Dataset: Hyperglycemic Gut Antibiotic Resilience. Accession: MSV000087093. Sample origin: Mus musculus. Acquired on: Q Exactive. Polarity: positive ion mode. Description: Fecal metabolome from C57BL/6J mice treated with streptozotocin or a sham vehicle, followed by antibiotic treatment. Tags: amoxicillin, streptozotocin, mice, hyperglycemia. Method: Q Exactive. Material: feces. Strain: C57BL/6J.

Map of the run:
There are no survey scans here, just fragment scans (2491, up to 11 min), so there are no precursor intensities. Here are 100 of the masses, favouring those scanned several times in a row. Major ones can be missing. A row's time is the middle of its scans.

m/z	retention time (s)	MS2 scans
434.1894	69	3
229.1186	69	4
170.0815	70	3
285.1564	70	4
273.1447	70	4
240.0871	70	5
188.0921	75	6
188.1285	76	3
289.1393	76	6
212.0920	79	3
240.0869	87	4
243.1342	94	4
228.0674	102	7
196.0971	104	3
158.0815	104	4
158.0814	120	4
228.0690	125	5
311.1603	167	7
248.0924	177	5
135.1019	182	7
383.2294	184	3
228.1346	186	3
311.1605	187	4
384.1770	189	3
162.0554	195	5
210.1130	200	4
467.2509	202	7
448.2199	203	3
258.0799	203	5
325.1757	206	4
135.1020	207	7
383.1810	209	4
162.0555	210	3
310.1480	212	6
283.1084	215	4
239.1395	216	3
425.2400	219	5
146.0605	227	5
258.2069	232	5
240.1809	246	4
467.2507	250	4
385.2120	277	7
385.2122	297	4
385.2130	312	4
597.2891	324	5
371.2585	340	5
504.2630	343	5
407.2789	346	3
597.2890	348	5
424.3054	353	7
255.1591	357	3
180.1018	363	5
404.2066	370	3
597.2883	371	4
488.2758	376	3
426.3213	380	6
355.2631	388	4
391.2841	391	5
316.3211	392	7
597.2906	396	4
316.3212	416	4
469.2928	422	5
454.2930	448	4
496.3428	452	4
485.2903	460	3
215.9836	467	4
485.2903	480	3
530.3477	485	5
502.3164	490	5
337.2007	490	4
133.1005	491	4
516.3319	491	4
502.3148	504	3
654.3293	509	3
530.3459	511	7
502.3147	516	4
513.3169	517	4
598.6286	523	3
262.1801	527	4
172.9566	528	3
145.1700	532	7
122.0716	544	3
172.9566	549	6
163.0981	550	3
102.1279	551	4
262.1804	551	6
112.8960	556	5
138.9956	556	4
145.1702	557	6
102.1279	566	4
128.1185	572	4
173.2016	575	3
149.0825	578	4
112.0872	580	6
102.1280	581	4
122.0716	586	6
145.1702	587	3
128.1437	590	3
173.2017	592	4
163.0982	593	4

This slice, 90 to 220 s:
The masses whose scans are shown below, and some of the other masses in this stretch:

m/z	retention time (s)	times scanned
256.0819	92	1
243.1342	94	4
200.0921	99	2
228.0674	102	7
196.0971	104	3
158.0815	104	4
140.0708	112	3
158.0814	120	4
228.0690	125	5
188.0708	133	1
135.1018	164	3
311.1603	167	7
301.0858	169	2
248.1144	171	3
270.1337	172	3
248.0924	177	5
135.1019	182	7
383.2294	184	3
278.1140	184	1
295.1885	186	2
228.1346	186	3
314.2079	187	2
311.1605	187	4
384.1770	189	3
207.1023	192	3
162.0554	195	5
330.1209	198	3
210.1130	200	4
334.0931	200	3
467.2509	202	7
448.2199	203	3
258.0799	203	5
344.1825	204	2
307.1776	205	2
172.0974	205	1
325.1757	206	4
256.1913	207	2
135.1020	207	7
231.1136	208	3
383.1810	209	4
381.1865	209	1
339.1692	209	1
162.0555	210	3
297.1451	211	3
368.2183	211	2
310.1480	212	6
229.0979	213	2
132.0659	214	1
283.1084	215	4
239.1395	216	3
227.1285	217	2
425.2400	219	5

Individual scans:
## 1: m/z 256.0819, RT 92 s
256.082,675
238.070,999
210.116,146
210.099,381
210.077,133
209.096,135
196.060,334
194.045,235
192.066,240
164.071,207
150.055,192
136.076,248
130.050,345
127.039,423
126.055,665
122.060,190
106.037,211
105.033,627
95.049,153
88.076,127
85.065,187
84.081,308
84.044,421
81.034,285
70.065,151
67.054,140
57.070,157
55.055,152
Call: Composition C11H14NO6+; not identified further.
Peak assignments: 55.055 = C4H7+; 57.070 = C4H9+; 67.054 = C5H7+; 70.065 = C4H8N+; 81.034 = C5H5O+; 84.044 = C4H6NO+; 84.081 = C5H10N+; 85.065 = C5H9O+; 88.076 = C4H10NO+; 95.049 = C6H7O+; 105.033 = C7H5O+; 122.060 = C7H8NO+; 126.055 = C6H8NO2+; 127.039 = C6H7O3+; 130.050 = C5H8NO3+; 136.076 = C8H10NO+; 150.055 = C8H8NO2+; 164.071 = C9H10NO2+ loss of C2H4O4; 192.066 = C10H10NO3+ loss of CH2O2 + H2O; 194.045 = C9H8NO4+ loss of C2H6O2; 196.060 = C9H10NO4+ loss of C2H4O2; 210.077 = C10H12NO4+ loss of CH2O2; 238.070 = C11H12NO5+ loss of H2O; 256.082 = precursor

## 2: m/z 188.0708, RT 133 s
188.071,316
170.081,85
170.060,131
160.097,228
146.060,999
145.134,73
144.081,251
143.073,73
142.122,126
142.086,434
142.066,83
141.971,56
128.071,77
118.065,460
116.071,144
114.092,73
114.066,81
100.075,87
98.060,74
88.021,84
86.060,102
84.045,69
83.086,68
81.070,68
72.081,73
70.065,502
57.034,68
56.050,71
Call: Composition C11H10NO2+; not identified further.
Peak assignments: 56.050 = C3H6N+; 57.034 = C3H5O+; 84.045 = C4H6NO+; 118.065 = C8H8N+ loss of C3H2O2; 142.066 = C10H8N+ loss of CH2O2; 144.081 = C10H10N+ loss of CO2; 146.060 = C9H8NO+ loss of C2H2O; 170.060 = C11H8NO+ loss of H2O; 188.071 = precursor

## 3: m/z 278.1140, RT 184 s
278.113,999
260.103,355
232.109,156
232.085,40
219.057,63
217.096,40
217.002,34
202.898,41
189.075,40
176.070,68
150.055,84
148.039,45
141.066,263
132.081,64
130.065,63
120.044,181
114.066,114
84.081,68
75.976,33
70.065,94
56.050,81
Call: Composition C13H16N3O4+; not identified further.
Peak assignments: 56.050 = C3H6N+; 70.065 = C4H8N+; 84.081 = C5H10N+; 114.066 = C4H8N3O+; 120.044 = C7H6NO+; 130.065 = C9H8N+; 132.081 = C9H10N+; 141.066 = C6H9N2O2+; 148.039 = C8H6NO2+; 150.055 = C8H8NO2+; 176.070 = C10H10NO2+; 217.096 = C12H13N2O2+ loss of CH3NO2; 232.085 = C12H12N2O3+•; 232.109 = C12H14N3O2+ loss of CH2O2; 260.103 = C13H14N3O3+ loss of H2O; 278.113 = precursor

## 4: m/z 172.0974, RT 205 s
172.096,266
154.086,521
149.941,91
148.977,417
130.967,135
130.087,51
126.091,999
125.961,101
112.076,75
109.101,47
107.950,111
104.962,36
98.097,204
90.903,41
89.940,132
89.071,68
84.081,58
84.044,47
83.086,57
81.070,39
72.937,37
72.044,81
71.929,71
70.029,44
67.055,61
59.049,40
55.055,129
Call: C8H14NO3+; most likely C8H13NO3 as [M+H]+. No structure assigned.
Peak assignments: 55.055 = C4H7+; 67.055 = C5H7+; 70.029 = C3H4NO+; 72.044 = C3H6NO+; 83.086 = C6H11+ loss of C2H3NO3; 84.044 = C4H6NO+ loss of C4H8O2; 84.081 = C5H10N+ loss of C3H4O3; 98.097 = C6H12N+ loss of C2H2O3; 112.076 = C6H10NO+ loss of C2H4O2; 126.091 = C7H12NO+ loss of CH2O2; 130.087 = C6H12NO2+ loss of C2H2O; 154.086 = C8H12NO2+ loss of H2O; 172.096 = precursor

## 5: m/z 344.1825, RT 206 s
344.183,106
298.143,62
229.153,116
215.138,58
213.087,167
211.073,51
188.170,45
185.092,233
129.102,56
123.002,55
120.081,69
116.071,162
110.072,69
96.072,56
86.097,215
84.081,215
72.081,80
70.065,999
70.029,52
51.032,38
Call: [M+H]+ of C15H25N3O6; a weak lead is Asp-Pro-Ile, CCC(C)C(NC(=O)C1CCCN1C(=O)C(N)CC(=O)O)C(=O)O or something close to it.
Peak assignments: 70.029 = C3H4NO+; 70.065 = C4H8N+; 72.081 = C4H10N+; 84.081 = C5H10N+; 86.097 = C5H12N+; 110.072 = C5H8N3+; 116.071 = C5H10NO2+; 120.081 = C8H10N+; 129.102 = C6H13N2O+; 185.092 = C8H13N2O3+; 213.087 = C9H13N2O4+; 229.153 = C11H21N2O3+; 344.183 = precursor
Chance of each structure for C15H25N3O6 [M+H]+: Asp-Pro-Ile, CCC(C)C(NC(=O)C1CCCN1C(=O)C(N)CC(=O)O)C(=O)O: 0.25; Asp-Pro-Leu, CC(C)CC(NC(=O)C1CCCN1C(=O)C(N)CC(=O)O)C(=O)O: 0.05; Asp-Ile-Pro, CCC(C)C(NC(=O)C(N)CC(=O)O)C(=O)N1CCCC1C(=O)O: 0.04; Pro-Asp-Ile, CCC(C)C(NC(=O)C(CC(=O)O)NC(=O)C1CCCN1)C(=O)O: 0.03; something else: 0.63

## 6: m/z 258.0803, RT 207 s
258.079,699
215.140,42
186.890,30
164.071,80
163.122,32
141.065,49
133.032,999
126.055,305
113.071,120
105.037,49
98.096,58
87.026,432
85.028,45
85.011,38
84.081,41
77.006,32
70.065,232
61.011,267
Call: Tentative composition C11H16NO4S+.
Peak assignments: 61.011 = C2H5S+; 70.065 = C4H8N+; 84.081 = C5H10N+; 85.028 = C4H5O2+; 87.026 = C4H7S+; 98.096 = C6H12N+; 105.037 = C4H9OS+; 126.055 = C6H8NO2+; 133.032 = C5H9O2S+; 164.071 = C9H10NO2+ loss of C2H6O2S; 258.079 = precursor
Chance of each structure for C11H15NO4S [M+H]+: CSCCC(C(=O)O)n1ccc(=O)c(O)c1C: 0.35; CSCCC(C(=O)O)n1c(C)cc(O)cc1=O: 0.12; something else: 0.53

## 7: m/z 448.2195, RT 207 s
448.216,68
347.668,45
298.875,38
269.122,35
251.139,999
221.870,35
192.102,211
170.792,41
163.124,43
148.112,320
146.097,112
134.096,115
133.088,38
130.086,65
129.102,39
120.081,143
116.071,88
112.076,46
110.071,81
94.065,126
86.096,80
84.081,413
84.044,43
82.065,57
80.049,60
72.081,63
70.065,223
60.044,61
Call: Fragments with one fitting formula: 148.112 C10H14N+, 146.097 C10H12N+, 134.096 C9H12N+, 120.081 C8H10N+, 116.071 C5H10NO2+, 94.065 C6H8N+, 86.096 C5H12N+, 84.081 C5H10N+, 82.065 C5H8N+, 80.049 C5H6N+, 72.081 C4H10N+, 70.065 C4H8N+, 60.044 C2H6NO+.

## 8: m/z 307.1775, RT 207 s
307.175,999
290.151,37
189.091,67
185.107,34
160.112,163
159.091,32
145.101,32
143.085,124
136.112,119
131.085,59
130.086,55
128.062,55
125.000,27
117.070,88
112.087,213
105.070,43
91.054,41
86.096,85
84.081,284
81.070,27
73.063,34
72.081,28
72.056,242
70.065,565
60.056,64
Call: C15H23N4O3+; most likely C15H22N4O3 as [M+H]+. No structure assigned. This scan alone may not settle the call.
Peak assignments: 70.065 = C4H8N+; 72.081 = C4H10N+; 81.070 = C6H9+; 84.081 = C5H10N+; 86.096 = C5H12N+; 91.054 = C7H7+; 105.070 = C8H9+; 112.087 = C5H10N3+; 117.070 = C9H9+; 130.086 = C6H12NO2+; 131.085 = C10H11+; 136.112 = C9H14N+; 143.085 = C11H11+; 145.101 = C11H13+; 159.091 = C10H11N2+; 160.112 = C11H14N+; 185.107 = C12H13N2+; 189.091 = C12H13O2+; 290.151 = C15H20N3O3+ loss of NH3; 307.175 = precursor

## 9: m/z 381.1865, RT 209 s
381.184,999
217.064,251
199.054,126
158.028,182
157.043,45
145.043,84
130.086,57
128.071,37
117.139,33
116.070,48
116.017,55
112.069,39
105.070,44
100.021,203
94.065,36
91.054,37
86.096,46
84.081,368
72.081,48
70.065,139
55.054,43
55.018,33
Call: Fragments with one fitting formula: 130.086 C6H12NO2+, 117.139 C6H17N2+, 116.070 C5H10NO2+, 105.070 C8H9+, 94.065 C6H8N+, 91.054 C7H7+, 86.096 C5H12N+, 84.081 C5H10N+, 72.081 C4H10N+, 70.065 C4H8N+, 55.054 C4H7+, 55.018 C3H3O+.

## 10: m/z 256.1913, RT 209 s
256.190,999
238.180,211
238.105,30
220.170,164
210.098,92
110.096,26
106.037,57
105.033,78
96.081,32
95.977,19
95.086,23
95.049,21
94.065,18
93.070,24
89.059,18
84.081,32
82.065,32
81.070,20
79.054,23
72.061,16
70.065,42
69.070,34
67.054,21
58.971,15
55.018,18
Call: Tentative composition C14H26NO3+.
Peak assignments: 55.018 = C3H3O+; 67.054 = C5H7+; 69.070 = C5H9+; 70.065 = C4H8N+; 79.054 = C6H7+; 81.070 = C6H9+; 82.065 = C5H8N+; 84.081 = C5H10N+; 93.070 = C7H9+; 94.065 = C6H8N+; 95.049 = C6H7O+; 95.086 = C7H11+; 96.081 = C6H10N+; 105.033 = C7H5O+; 110.096 = C7H12N+; 220.170 = C14H22NO+ loss of 2 H2O; 238.180 = C14H24NO2+ loss of H2O; 256.190 = precursor

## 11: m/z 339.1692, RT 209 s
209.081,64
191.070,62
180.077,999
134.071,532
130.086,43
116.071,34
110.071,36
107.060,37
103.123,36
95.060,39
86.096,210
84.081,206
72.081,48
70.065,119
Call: Fragments with one fitting formula: 86.096 C5H12N+, 84.081 C5H10N+, 70.065 C4H8N+.

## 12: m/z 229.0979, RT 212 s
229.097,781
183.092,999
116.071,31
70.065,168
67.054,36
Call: Tentative composition C13H13N2O2+.
Peak assignments: 70.065 = C4H8N+; 183.092 = C12H11N2+ loss of CH2O2; 229.097 = precursor
Chance of each structure for C13H12N2O2 [M+H]+: CC1=NC(C(=O)O)Cc2c1[nH]c1ccccc21: 0.32; something else: 0.68

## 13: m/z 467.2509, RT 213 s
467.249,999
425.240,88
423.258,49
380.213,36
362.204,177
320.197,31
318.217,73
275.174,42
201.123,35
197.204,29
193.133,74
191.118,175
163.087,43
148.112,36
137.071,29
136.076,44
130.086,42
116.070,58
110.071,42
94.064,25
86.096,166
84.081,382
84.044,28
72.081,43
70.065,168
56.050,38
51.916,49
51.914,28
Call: Tentative composition C22H35N4O7+.
Peak assignments: 56.050 = C3H6N+; 70.065 = C4H8N+; 72.081 = C4H10N+; 84.044 = C4H6NO+; 84.081 = C5H10N+; 86.096 = C5H12N+; 94.064 = C6H8N+; 110.071 = C5H8N3+; 116.070 = C5H10NO2+; 130.086 = C6H12NO2+; 136.076 = C8H10NO+; 137.071 = C7H9N2O+; 148.112 = C10H14N+; 163.087 = C9H11N2O+; 191.118 = C11H15N2O+; 193.133 = C11H17N2O+; 201.123 = C9H17N2O3+; 275.174 = C16H23N2O2+; 318.217 = C18H28N3O2+; 320.197 = C17H26N3O3+; 425.240 = C20H33N4O6+ loss of C2H2O; 467.249 = precursor
Chance of each structure for C22H34N4O7 [M+H]+: CC(=O)NC(CCCCN=c1ccn(CCCCC(NC(C)=O)C(=O)O)c(C)c1O)C(=O)O: 0.11; something else: 0.89

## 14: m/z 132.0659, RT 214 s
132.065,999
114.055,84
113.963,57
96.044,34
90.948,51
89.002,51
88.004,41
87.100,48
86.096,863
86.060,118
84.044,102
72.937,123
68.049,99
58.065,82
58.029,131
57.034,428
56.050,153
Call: Composition C5H10NO3+; not identified further.
Peak assignments: 56.050 = C3H6N+ loss of C2H4O3; 57.034 = C3H5O+ loss of C2H5NO2; 58.029 = C2H4NO+ loss of C3H6O2; 58.065 = C3H8N+ loss of C2H2O3; 68.049 = C4H6N+ loss of CH2O2 + H2O; 84.044 = C4H6NO+ loss of CH4O2; 86.060 = C4H8NO+ loss of CH2O2; 114.055 = C5H8NO2+ loss of H2O; 132.065 = precursor
Chance of each structure for C5H9NO3 [M+H]+: [2-(hydroxymethyl)-4,5-dihydro-1,3-oxazol-4-yl]methanol, OCC1=NC(CO)CO1: 0.07; 2-(hydroxymethyl)-3,4-dihydro-2H-pyrrole-3,4-diol, OCC1N=CC(O)C1O: 0.05; something else: 0.88

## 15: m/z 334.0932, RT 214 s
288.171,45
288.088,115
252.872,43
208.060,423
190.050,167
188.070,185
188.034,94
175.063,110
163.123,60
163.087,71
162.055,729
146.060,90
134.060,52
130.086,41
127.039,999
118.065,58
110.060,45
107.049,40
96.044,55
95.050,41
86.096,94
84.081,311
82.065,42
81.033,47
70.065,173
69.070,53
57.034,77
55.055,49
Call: Candidate ion formulas, none certain: C16H16NO7+ 0.69; C17H12N5O3+ 0.30. If right, neutral C16H15NO7, [M+H]+. If C16H16NO7+: assigned ions: 288.088 C15H14NO5+, 208.060 C10H10NO4+, 190.050 C10H8NO3+, 188.070 C11H10NO2+, 188.034 C10H6NO3+, 162.055 C9H8NO2+, 146.060 C9H8NO+, 134.060 C8H8NO+, 127.039 C6H7O3+, 118.065 C8H8N+, 110.060 C6H8NO+, 96.044 C5H6NO+, 95.050 C6H7O+, 84.081 C5H10N+, 82.065 C5H8N+, 81.033 C5H5O+, 70.065 C4H8N+, 69.070 C5H9+, 57.034 C3H5O+, 55.055 C4H7+. Losses from the precursor: CH2O2 to 288.088.

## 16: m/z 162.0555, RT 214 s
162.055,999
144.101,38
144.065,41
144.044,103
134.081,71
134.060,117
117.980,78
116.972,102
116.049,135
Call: C9H8NO2+; most likely C9H7NO2 as [M+H]+. No structure assigned. This scan alone may not settle the call.
Peak assignments: 116.049 = C8H6N+ loss of CH2O2; 134.060 = C8H8NO+ loss of CO; 144.044 = C9H6NO+ loss of H2O; 162.055 = precursor
Chance of each structure for C9H7NO2 [M+H]+: 5-hydroxy-2H-quinolin-3-one, O=C1C=c2c(O)cccc2=NC1: 0.12; 2,8-Quinolinediol, O=c1ccc2cccc(O)c2[nH]1: 0.11; 2-hydroxy-2H-quinolin-3-one, O=C1C=c2ccccc2=NC1O: 0.07; something else: 0.70

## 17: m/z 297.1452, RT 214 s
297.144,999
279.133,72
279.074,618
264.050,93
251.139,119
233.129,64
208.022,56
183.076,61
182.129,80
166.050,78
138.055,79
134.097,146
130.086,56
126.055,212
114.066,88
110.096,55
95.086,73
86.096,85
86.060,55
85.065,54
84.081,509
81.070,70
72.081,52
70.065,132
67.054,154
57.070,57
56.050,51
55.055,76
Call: C14H21N2O5+; most likely C14H20N2O5 as [M+H]+. No structure assigned.
Peak assignments: 55.055 = C4H7+; 56.050 = C3H6N+; 57.070 = C4H9+; 67.054 = C5H7+; 70.065 = C4H8N+; 72.081 = C4H10N+; 81.070 = C6H9+; 84.081 = C5H10N+; 85.065 = C5H9O+; 86.060 = C4H8NO+; 86.096 = C5H12N+; 95.086 = C7H11+; 110.096 = C7H12N+; 126.055 = C6H8NO2+; 130.086 = C6H12NO2+; 134.097 = C9H12N+; 138.055 = C7H8NO2+; 166.050 = C8H8NO3+; 183.076 = C8H11N2O3+; 233.129 = C13H17N2O2+ loss of CH2O2 + H2O; 251.139 = C13H19N2O3+ loss of CH2O2; 279.133 = C14H19N2O4+ loss of H2O; 297.144 = precursor

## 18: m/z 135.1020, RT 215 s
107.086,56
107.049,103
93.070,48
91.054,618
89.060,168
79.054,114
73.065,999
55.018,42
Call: Likely 2-(2-Ethoxyethoxy)ethanol, CCOCCOCCO (C6H14O3, [M+H]+). Likely class: Organooxygen compounds.
Peak assignments: 55.018 = C3H3O+; 73.065 = C4H9O+ loss of C2H6O2; 89.060 = C4H9O2+ loss of C2H6O
Chance of each structure for C6H14O3 [M+H]+: 2-(2-Ethoxyethoxy)ethanol, CCOCCOCCO: 0.79; something else: 0.21

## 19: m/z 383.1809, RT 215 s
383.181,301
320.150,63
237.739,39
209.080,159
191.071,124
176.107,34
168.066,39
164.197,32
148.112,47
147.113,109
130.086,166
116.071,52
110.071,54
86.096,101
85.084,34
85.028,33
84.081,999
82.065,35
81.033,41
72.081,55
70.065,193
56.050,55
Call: C18H27N2O7+; most likely C18H26N2O7 as [M+H]+. No structure assigned. Likely class: Carboxylic acids and derivatives.
Peak assignments: 56.050 = C3H6N+; 70.065 = C4H8N+; 72.081 = C4H10N+; 81.033 = C5H5O+; 84.081 = C5H10N+; 86.096 = C5H12N+; 116.071 = C5H10NO2+; 130.086 = C6H12NO2+; 147.113 = C6H15N2O2+; 148.112 = C10H14N+; 191.071 = C11H11O3+; 209.080 = C11H13O4+; 320.150 = C17H22NO5+ loss of CH5NO2; 383.181 = precursor

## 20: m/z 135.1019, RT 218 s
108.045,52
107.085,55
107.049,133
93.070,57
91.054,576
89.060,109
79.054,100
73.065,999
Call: Likely 2-(2-Ethoxyethoxy)ethanol, CCOCCOCCO (C6H14O3, [M+H]+). Likely class: Organooxygen compounds.
Peak assignments: 73.065 = C4H9O+ loss of C2H6O2; 89.060 = C4H9O2+ loss of C2H6O
Chance of each structure for C6H14O3 [M+H]+: 2-(2-Ethoxyethoxy)ethanol, CCOCCOCCO: 0.79; something else: 0.21

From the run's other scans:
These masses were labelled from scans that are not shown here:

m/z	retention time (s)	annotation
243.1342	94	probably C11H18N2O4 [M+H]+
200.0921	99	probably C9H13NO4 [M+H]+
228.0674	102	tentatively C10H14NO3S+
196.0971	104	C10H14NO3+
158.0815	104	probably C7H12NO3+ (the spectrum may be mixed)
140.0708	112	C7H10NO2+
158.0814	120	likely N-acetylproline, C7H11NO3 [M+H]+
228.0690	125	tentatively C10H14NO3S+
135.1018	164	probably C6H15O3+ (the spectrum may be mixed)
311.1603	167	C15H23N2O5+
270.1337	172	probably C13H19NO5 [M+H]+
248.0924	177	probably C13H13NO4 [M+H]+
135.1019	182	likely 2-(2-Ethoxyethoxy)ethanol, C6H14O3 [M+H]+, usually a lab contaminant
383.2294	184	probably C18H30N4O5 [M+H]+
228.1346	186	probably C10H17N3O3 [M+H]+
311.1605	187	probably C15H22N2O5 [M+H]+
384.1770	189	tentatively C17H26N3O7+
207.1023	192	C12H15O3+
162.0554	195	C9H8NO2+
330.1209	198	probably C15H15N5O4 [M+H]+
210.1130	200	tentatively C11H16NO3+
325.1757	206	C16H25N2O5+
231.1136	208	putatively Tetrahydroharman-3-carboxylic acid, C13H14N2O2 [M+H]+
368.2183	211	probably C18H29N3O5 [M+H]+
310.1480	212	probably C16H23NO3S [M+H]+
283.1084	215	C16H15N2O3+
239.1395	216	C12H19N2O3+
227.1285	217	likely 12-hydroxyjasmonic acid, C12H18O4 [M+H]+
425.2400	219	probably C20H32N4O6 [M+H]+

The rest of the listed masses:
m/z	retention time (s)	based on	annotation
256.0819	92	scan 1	C11H14NO6+
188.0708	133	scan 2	C11H10NO2+
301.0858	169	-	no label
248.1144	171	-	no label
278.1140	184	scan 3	C13H16N3O4+
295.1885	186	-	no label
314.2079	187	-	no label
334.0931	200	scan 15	no label
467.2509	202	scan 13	tentatively C22H35N4O7+
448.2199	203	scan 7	no label
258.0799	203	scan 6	tentatively C11H16NO4S+
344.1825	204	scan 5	tentatively Asp-Pro-Ile or an isomer, C15H25N3O6 [M+H]+
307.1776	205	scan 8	probably C15H22N4O3 [M+H]+
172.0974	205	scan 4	probably C8H13NO3 [M+H]+
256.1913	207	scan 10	tentatively C14H26NO3+
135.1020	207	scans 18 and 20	likely 2-(2-Ethoxyethoxy)ethanol, C6H14O3 [M+H]+, usually a lab contaminant
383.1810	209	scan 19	probably C18H26N2O7 [M+H]+
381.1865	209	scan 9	no label
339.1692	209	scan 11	no label
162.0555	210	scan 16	probably C9H7NO2 [M+H]+
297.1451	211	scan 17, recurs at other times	probably C14H20N2O5 [M+H]+ (perhaps background, or a peak's tail)
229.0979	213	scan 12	tentatively C13H13N2O2+
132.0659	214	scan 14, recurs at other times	C5H10NO3+ (perhaps background, or a peak's tail)